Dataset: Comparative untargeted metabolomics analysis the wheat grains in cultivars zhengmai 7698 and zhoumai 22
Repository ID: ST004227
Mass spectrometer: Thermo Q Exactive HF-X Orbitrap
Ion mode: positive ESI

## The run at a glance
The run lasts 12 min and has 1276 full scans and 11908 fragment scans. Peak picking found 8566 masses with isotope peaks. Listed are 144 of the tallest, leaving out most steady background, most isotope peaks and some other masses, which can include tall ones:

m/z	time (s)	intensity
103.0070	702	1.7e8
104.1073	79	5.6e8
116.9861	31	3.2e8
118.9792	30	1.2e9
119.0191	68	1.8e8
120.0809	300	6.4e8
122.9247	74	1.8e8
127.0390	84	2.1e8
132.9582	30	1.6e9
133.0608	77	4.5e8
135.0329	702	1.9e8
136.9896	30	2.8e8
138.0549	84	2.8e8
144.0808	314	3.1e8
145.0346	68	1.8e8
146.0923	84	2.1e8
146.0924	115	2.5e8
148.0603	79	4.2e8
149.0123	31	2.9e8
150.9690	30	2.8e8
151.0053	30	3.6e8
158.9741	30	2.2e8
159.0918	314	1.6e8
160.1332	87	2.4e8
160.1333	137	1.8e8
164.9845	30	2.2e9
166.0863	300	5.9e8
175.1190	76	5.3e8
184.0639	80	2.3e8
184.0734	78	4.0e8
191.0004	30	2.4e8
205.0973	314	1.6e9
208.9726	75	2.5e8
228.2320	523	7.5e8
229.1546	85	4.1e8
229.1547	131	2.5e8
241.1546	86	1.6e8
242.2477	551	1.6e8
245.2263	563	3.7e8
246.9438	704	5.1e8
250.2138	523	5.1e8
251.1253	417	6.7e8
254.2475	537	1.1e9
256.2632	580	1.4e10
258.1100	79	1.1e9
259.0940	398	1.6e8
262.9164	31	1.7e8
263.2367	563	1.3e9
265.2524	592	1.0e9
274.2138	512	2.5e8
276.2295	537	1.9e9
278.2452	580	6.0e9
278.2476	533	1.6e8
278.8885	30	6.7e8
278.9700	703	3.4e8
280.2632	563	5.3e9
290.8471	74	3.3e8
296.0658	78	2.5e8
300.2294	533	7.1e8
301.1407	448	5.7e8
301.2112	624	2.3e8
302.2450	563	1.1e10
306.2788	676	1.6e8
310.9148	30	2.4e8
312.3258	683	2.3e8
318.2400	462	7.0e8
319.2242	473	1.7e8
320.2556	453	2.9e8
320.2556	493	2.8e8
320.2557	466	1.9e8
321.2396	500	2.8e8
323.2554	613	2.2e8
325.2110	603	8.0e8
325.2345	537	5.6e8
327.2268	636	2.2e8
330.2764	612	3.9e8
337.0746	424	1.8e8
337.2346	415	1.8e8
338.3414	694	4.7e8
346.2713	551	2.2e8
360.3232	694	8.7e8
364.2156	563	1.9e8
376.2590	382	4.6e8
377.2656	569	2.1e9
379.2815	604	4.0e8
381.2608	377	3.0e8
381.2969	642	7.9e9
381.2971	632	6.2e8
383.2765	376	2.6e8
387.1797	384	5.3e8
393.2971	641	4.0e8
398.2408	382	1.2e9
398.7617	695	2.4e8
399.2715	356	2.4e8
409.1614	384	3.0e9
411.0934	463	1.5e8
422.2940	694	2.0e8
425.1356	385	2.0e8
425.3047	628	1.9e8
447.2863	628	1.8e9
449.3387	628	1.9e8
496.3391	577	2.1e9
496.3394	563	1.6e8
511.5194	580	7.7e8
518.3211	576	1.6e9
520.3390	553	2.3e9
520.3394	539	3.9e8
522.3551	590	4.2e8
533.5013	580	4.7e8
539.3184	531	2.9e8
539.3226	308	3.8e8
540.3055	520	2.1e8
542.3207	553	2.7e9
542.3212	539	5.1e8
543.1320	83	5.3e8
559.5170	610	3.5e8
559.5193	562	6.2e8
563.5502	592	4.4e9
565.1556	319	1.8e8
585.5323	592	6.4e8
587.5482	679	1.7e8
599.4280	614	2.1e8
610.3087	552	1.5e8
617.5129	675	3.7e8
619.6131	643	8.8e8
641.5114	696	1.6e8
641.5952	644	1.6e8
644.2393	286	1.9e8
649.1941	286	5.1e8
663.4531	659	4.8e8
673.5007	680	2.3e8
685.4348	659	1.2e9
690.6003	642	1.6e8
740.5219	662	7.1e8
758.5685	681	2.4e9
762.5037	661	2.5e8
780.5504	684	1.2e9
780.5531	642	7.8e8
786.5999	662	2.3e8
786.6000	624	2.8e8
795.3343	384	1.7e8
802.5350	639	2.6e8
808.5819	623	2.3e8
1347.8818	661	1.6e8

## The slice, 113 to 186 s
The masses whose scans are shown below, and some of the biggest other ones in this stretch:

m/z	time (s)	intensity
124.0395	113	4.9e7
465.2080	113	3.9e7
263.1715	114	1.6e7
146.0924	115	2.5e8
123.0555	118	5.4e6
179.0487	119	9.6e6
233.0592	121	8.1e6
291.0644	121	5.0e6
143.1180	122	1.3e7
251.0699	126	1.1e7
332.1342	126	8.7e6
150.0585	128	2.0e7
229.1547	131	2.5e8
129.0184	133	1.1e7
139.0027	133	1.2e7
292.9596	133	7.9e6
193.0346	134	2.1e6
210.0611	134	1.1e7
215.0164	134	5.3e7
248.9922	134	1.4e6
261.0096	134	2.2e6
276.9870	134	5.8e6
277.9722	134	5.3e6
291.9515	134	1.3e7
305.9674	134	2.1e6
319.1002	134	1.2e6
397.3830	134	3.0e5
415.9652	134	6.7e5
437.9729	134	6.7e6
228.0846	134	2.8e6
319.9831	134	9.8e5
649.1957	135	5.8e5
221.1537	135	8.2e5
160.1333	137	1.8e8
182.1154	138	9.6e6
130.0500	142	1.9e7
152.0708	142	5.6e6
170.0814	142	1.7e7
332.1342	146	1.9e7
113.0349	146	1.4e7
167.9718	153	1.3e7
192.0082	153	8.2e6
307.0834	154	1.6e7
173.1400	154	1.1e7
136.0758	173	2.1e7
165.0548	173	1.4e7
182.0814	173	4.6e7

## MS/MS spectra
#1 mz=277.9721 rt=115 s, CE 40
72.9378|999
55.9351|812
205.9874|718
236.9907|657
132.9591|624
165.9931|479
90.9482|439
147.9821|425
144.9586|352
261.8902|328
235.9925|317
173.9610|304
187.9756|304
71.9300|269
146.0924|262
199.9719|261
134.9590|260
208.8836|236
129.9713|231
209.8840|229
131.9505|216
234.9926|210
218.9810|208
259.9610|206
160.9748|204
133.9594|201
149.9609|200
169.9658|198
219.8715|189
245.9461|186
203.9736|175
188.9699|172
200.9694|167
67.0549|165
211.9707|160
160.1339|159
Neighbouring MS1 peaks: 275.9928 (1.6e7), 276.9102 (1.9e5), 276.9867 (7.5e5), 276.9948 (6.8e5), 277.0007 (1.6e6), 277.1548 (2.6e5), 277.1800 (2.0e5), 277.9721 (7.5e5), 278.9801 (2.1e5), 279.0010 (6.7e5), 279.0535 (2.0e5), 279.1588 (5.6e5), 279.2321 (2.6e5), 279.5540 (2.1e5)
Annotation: Reads as inorganic or metal-containing ion.

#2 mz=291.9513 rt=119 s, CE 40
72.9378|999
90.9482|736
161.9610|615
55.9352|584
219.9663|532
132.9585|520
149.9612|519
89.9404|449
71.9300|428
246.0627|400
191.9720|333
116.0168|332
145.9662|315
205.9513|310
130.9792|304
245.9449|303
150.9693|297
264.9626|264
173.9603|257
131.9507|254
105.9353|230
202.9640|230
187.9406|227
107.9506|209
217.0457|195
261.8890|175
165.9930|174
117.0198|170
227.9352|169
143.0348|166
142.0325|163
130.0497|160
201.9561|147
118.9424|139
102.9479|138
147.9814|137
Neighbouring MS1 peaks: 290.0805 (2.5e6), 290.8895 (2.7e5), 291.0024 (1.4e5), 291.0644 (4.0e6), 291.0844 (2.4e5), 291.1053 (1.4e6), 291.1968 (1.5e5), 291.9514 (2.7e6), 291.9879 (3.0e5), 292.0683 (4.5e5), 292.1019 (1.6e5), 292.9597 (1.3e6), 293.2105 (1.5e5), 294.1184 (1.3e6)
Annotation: Reads as inorganic or metal-containing ion.

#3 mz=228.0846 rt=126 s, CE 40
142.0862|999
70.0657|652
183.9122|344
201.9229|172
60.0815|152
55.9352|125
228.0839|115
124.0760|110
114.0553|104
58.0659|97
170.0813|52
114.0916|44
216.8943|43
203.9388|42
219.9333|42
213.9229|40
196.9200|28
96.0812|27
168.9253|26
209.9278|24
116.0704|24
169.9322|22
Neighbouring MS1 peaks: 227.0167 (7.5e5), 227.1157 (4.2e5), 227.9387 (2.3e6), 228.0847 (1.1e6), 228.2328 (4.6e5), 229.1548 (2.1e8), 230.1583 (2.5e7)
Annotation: Fragments with one fitting formula: 114.0553 C5H8NO2+, 70.0657 C4H8N+, 60.0815 C3H10N+, 58.0659 C3H8N+. Often a marker: 70.0657 (proline immonium); isomers are possible. The spectrum may be mixed.

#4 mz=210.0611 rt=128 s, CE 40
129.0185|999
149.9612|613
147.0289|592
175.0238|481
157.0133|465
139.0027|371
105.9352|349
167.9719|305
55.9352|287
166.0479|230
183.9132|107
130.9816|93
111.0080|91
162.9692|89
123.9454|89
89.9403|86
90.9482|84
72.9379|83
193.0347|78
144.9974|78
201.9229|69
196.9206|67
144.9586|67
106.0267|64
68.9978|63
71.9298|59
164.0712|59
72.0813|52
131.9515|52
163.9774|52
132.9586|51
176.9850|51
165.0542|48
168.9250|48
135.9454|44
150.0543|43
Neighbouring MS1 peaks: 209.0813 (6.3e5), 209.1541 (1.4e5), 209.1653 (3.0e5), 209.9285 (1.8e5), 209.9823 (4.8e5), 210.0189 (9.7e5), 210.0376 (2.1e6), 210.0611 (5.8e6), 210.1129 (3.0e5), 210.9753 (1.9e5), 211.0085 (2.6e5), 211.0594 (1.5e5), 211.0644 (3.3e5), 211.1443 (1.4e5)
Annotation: Ion C6H12NO7+, likely [M+NH4]+ of C6H8O7; structure open.
Fragment ions: 68.9978 C3HO2+ | 111.0080 C5H3O3+ | 129.0185 C5H5O4+ | 147.0289 C5H7O5+ (CH5NO2 lost) | 157.0133 C6H5O5+ (2 H2O + NH3 lost) | 175.0238 C6H7O6+ (H2O + NH3 lost) | 193.0347 C6H9O7+ (NH3 lost)
Candidates for C6H8O7 [M+NH4]+, with the chance of each: Citric acid, O=C(O)CC(O)(CC(=O)O)C(=O)O, p=26% | other, p=74%

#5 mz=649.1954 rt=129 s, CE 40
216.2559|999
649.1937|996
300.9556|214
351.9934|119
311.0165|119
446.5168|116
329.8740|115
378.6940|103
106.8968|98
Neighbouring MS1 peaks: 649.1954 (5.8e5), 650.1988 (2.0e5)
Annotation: Tentative composition C25H38NaO18+. This scan alone may not settle the call. Some main peaks are unassigned, so the spectrum may be mixed.

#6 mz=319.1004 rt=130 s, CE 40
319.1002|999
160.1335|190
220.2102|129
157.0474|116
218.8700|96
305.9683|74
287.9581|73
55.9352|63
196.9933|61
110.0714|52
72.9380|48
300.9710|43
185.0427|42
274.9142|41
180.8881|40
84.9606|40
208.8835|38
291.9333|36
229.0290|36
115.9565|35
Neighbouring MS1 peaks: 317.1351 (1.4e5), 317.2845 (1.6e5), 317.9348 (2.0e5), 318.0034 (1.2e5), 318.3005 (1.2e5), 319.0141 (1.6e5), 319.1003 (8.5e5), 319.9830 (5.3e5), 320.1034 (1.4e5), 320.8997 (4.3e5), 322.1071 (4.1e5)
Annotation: Precursor loses C6H10O5 to 157.0474. Fragments with one fitting formula: 110.0714 C5H8N3+. Often a marker: 110.0714 (histidine immonium); isomers are possible.

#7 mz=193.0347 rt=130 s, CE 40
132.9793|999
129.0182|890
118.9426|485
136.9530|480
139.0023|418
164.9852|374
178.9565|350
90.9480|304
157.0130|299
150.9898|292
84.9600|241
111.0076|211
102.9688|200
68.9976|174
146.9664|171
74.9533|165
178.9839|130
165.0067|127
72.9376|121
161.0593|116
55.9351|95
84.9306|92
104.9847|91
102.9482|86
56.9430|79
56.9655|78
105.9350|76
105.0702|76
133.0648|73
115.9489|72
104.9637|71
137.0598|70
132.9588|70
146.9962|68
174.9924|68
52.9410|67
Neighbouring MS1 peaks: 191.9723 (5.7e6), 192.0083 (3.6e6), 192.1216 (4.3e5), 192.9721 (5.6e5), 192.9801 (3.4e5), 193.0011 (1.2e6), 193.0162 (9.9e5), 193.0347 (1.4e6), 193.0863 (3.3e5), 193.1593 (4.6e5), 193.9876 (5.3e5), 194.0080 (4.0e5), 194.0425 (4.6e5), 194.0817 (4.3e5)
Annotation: Appears at about the same time as scan 4, and the two masses fit one molecule, C6H8O7, as [M+NH4]+ there and [M+H]+ here. The ion is then C6H9O7+.

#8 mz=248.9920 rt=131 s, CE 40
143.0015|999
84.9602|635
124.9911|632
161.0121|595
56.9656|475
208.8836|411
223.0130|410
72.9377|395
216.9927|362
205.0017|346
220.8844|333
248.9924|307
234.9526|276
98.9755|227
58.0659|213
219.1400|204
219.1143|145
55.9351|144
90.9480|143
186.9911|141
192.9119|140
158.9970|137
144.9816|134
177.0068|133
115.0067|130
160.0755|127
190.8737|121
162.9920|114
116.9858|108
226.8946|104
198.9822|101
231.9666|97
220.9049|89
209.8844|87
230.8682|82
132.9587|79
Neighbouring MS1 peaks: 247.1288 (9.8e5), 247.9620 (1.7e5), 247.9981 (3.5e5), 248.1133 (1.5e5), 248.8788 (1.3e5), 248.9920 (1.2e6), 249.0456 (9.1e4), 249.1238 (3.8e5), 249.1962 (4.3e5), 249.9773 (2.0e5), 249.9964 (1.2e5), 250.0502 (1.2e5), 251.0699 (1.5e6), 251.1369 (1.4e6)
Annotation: Precursor loses CO2 to 205.0017, C3H2O3 to 162.9920.

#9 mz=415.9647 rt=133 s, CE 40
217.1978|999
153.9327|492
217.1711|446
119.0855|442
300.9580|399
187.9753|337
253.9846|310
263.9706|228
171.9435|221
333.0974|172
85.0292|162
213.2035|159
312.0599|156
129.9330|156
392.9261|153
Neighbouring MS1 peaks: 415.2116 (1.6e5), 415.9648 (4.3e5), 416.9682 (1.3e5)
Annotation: Fragments with one fitting formula: 119.0855 C9H11+, 85.0292 C4H5O2+.

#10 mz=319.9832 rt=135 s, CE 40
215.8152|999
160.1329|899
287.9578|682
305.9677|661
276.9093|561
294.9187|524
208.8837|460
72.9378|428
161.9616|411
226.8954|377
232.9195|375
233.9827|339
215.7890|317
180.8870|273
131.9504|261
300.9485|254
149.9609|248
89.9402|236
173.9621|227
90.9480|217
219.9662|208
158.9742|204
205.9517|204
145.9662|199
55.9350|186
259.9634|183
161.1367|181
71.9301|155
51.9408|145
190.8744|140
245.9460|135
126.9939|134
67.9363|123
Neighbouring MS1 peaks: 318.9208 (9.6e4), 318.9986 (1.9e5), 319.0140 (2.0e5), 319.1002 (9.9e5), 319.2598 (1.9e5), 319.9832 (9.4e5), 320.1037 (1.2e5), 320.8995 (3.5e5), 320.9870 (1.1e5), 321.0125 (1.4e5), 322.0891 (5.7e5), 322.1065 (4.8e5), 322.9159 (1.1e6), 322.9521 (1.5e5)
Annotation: Reads as inorganic or metal-containing ion.

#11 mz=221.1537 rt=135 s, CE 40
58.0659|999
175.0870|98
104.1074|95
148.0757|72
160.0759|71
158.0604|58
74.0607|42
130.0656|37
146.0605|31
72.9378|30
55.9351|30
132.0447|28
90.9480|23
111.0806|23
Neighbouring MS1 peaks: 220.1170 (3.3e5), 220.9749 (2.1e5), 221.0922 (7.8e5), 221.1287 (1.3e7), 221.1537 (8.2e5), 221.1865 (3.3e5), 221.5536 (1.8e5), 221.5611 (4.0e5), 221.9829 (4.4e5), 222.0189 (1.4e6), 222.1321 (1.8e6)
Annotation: Tentative composition C14H21O2+. The call may need more than this one scan. The spectrum may be mixed.

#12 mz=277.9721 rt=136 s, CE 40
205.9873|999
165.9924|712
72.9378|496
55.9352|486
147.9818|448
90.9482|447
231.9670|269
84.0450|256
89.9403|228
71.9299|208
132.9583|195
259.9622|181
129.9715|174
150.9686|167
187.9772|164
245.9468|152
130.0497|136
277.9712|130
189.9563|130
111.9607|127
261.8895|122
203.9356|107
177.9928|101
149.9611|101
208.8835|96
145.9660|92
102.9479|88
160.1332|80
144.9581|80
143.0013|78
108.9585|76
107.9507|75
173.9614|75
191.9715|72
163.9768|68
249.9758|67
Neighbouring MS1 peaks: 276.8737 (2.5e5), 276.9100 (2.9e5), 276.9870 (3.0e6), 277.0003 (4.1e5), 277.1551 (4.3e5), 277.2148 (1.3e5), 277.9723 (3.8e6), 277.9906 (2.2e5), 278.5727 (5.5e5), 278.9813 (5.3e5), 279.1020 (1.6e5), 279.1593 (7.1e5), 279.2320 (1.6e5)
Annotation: Reads as inorganic or metal-containing ion.

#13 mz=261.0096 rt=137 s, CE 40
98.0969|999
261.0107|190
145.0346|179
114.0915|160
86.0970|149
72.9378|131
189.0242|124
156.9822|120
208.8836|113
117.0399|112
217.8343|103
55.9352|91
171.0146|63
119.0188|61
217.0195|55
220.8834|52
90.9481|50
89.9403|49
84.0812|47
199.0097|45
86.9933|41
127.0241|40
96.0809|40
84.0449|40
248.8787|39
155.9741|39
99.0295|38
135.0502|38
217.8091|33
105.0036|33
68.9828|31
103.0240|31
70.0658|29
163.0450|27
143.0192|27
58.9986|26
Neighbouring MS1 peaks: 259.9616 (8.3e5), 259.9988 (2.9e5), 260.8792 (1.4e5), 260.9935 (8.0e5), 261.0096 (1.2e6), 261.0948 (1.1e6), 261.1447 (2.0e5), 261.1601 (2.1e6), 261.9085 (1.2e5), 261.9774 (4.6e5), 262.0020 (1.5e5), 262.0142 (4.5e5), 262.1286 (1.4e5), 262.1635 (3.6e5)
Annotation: Unassigned. The spectrum may be mixed.

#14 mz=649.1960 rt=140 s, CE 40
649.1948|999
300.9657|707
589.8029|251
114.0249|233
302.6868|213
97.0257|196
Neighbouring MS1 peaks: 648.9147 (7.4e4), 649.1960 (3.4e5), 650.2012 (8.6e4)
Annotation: Tentative composition C25H38NaO18+. This scan alone may not settle the call.
Fragment ions: 97.0257 C3H6NaO2+ | 649.1948 C25H38NaO18+ precursor

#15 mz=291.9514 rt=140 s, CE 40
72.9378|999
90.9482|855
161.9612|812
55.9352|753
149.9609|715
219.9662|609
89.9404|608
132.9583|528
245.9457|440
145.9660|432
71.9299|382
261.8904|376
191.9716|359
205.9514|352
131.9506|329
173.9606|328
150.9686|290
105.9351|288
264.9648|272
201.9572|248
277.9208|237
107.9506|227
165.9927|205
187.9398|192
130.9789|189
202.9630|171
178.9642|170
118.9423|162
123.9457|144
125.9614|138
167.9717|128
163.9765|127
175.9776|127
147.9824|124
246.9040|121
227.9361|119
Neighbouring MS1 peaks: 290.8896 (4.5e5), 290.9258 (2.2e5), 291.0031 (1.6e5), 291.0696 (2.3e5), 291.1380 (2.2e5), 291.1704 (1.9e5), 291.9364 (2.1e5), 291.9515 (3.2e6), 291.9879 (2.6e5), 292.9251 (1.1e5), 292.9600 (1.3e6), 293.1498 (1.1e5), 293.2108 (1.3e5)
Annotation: Reads as inorganic or metal-containing ion.

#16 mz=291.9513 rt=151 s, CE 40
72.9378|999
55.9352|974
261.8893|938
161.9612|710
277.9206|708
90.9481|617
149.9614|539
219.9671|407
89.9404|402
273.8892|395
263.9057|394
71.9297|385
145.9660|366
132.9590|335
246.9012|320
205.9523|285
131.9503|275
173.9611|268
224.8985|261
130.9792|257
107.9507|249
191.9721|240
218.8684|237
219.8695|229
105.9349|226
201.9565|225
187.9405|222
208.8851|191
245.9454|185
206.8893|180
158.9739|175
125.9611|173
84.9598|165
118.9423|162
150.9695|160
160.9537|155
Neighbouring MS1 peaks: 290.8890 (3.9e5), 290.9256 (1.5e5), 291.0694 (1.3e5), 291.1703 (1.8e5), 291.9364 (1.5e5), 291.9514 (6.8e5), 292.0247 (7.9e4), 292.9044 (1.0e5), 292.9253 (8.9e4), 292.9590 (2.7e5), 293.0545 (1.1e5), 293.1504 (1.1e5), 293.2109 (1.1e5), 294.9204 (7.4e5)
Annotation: Reads as inorganic or metal-containing ion.

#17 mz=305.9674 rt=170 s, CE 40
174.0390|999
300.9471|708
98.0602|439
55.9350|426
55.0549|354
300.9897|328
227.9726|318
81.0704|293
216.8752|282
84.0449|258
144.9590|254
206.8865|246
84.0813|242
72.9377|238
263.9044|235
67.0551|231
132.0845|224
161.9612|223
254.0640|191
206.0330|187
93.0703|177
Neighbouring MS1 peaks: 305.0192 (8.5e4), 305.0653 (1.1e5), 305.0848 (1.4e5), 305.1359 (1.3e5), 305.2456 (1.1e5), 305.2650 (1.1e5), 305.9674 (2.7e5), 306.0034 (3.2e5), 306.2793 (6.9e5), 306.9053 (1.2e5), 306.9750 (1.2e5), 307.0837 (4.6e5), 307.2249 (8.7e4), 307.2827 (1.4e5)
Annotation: Fragments with one fitting formula: 98.0602 C5H8NO+, 93.0703 C7H9+, 84.0813 C5H10N+, 84.0449 C4H6NO+, 81.0704 C6H9+, 67.0551 C5H7+, 55.0549 C4H7+. Often a marker: 84.0813 (lysine or pipecolate immonium), 84.0449 (glutamate or glutamine fragment); isomers are possible. The spectrum may be mixed.

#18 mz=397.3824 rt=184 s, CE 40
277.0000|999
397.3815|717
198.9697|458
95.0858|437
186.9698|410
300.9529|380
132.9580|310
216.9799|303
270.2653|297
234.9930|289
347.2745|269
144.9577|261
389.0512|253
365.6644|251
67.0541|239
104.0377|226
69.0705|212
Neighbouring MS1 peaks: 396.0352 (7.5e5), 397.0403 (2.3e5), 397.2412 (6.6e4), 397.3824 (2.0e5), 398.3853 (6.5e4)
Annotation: Fragments with one fitting formula: 95.0858 C7H11+, 69.0705 C5H9+, 67.0541 C5H7+. The spectrum may be mixed.

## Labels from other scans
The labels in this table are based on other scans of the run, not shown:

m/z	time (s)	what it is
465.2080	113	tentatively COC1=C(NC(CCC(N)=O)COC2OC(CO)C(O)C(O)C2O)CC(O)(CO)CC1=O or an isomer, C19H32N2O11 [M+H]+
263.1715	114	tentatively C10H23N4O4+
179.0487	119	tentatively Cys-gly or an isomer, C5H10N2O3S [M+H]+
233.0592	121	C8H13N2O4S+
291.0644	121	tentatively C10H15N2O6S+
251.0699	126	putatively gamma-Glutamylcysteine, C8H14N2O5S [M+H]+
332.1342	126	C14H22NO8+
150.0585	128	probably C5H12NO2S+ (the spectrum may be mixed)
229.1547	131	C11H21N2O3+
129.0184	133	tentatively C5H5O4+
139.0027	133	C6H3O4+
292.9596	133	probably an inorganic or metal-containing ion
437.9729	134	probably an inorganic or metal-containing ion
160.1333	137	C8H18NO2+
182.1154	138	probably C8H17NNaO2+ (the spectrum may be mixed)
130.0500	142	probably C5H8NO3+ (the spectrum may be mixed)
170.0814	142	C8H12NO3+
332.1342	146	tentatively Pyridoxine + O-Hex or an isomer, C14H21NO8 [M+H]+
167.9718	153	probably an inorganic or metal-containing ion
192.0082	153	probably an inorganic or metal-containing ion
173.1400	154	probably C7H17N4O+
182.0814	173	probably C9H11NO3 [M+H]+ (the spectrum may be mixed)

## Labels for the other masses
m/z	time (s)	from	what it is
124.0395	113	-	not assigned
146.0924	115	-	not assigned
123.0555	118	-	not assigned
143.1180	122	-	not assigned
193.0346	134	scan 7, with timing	probably [M+H]+ of the molecule that gives 210.0611 (C6H8O7)
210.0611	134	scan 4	probably C6H8O7 [M+NH4]+
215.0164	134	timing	probably [M+Na]+ of the molecule that gives 210.0611 (C6H8O7)
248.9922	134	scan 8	not assigned
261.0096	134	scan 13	not assigned
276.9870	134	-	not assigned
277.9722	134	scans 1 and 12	probably an inorganic or metal-containing ion
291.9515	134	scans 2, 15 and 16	probably an inorganic or metal-containing ion
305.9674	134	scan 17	not assigned
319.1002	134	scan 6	not assigned
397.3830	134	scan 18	not assigned
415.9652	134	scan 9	not assigned
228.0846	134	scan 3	not assigned
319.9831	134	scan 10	probably an inorganic or metal-containing ion
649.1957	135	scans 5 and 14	tentatively C25H38NaO18+ (the spectrum may be mixed)
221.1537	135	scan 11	tentatively C14H21O2+ (the spectrum may be mixed)
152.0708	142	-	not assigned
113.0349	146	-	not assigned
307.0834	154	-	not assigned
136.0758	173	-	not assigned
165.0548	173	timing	probably [M+H-NH3]+ of the molecule that gives 182.0814 (C9H11NO3)

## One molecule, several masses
- At 134 s, 3 masses probably come from one molecule, C6H8O7: 210.0611 [M+NH4]+, 193.0346 [M+H]+ and 215.0164 [M+Na]+.
- At 173 s, 2 masses probably come from one molecule, C9H11NO3: 182.0814 [M+H]+ and 165.0548 [M+H-NH3]+.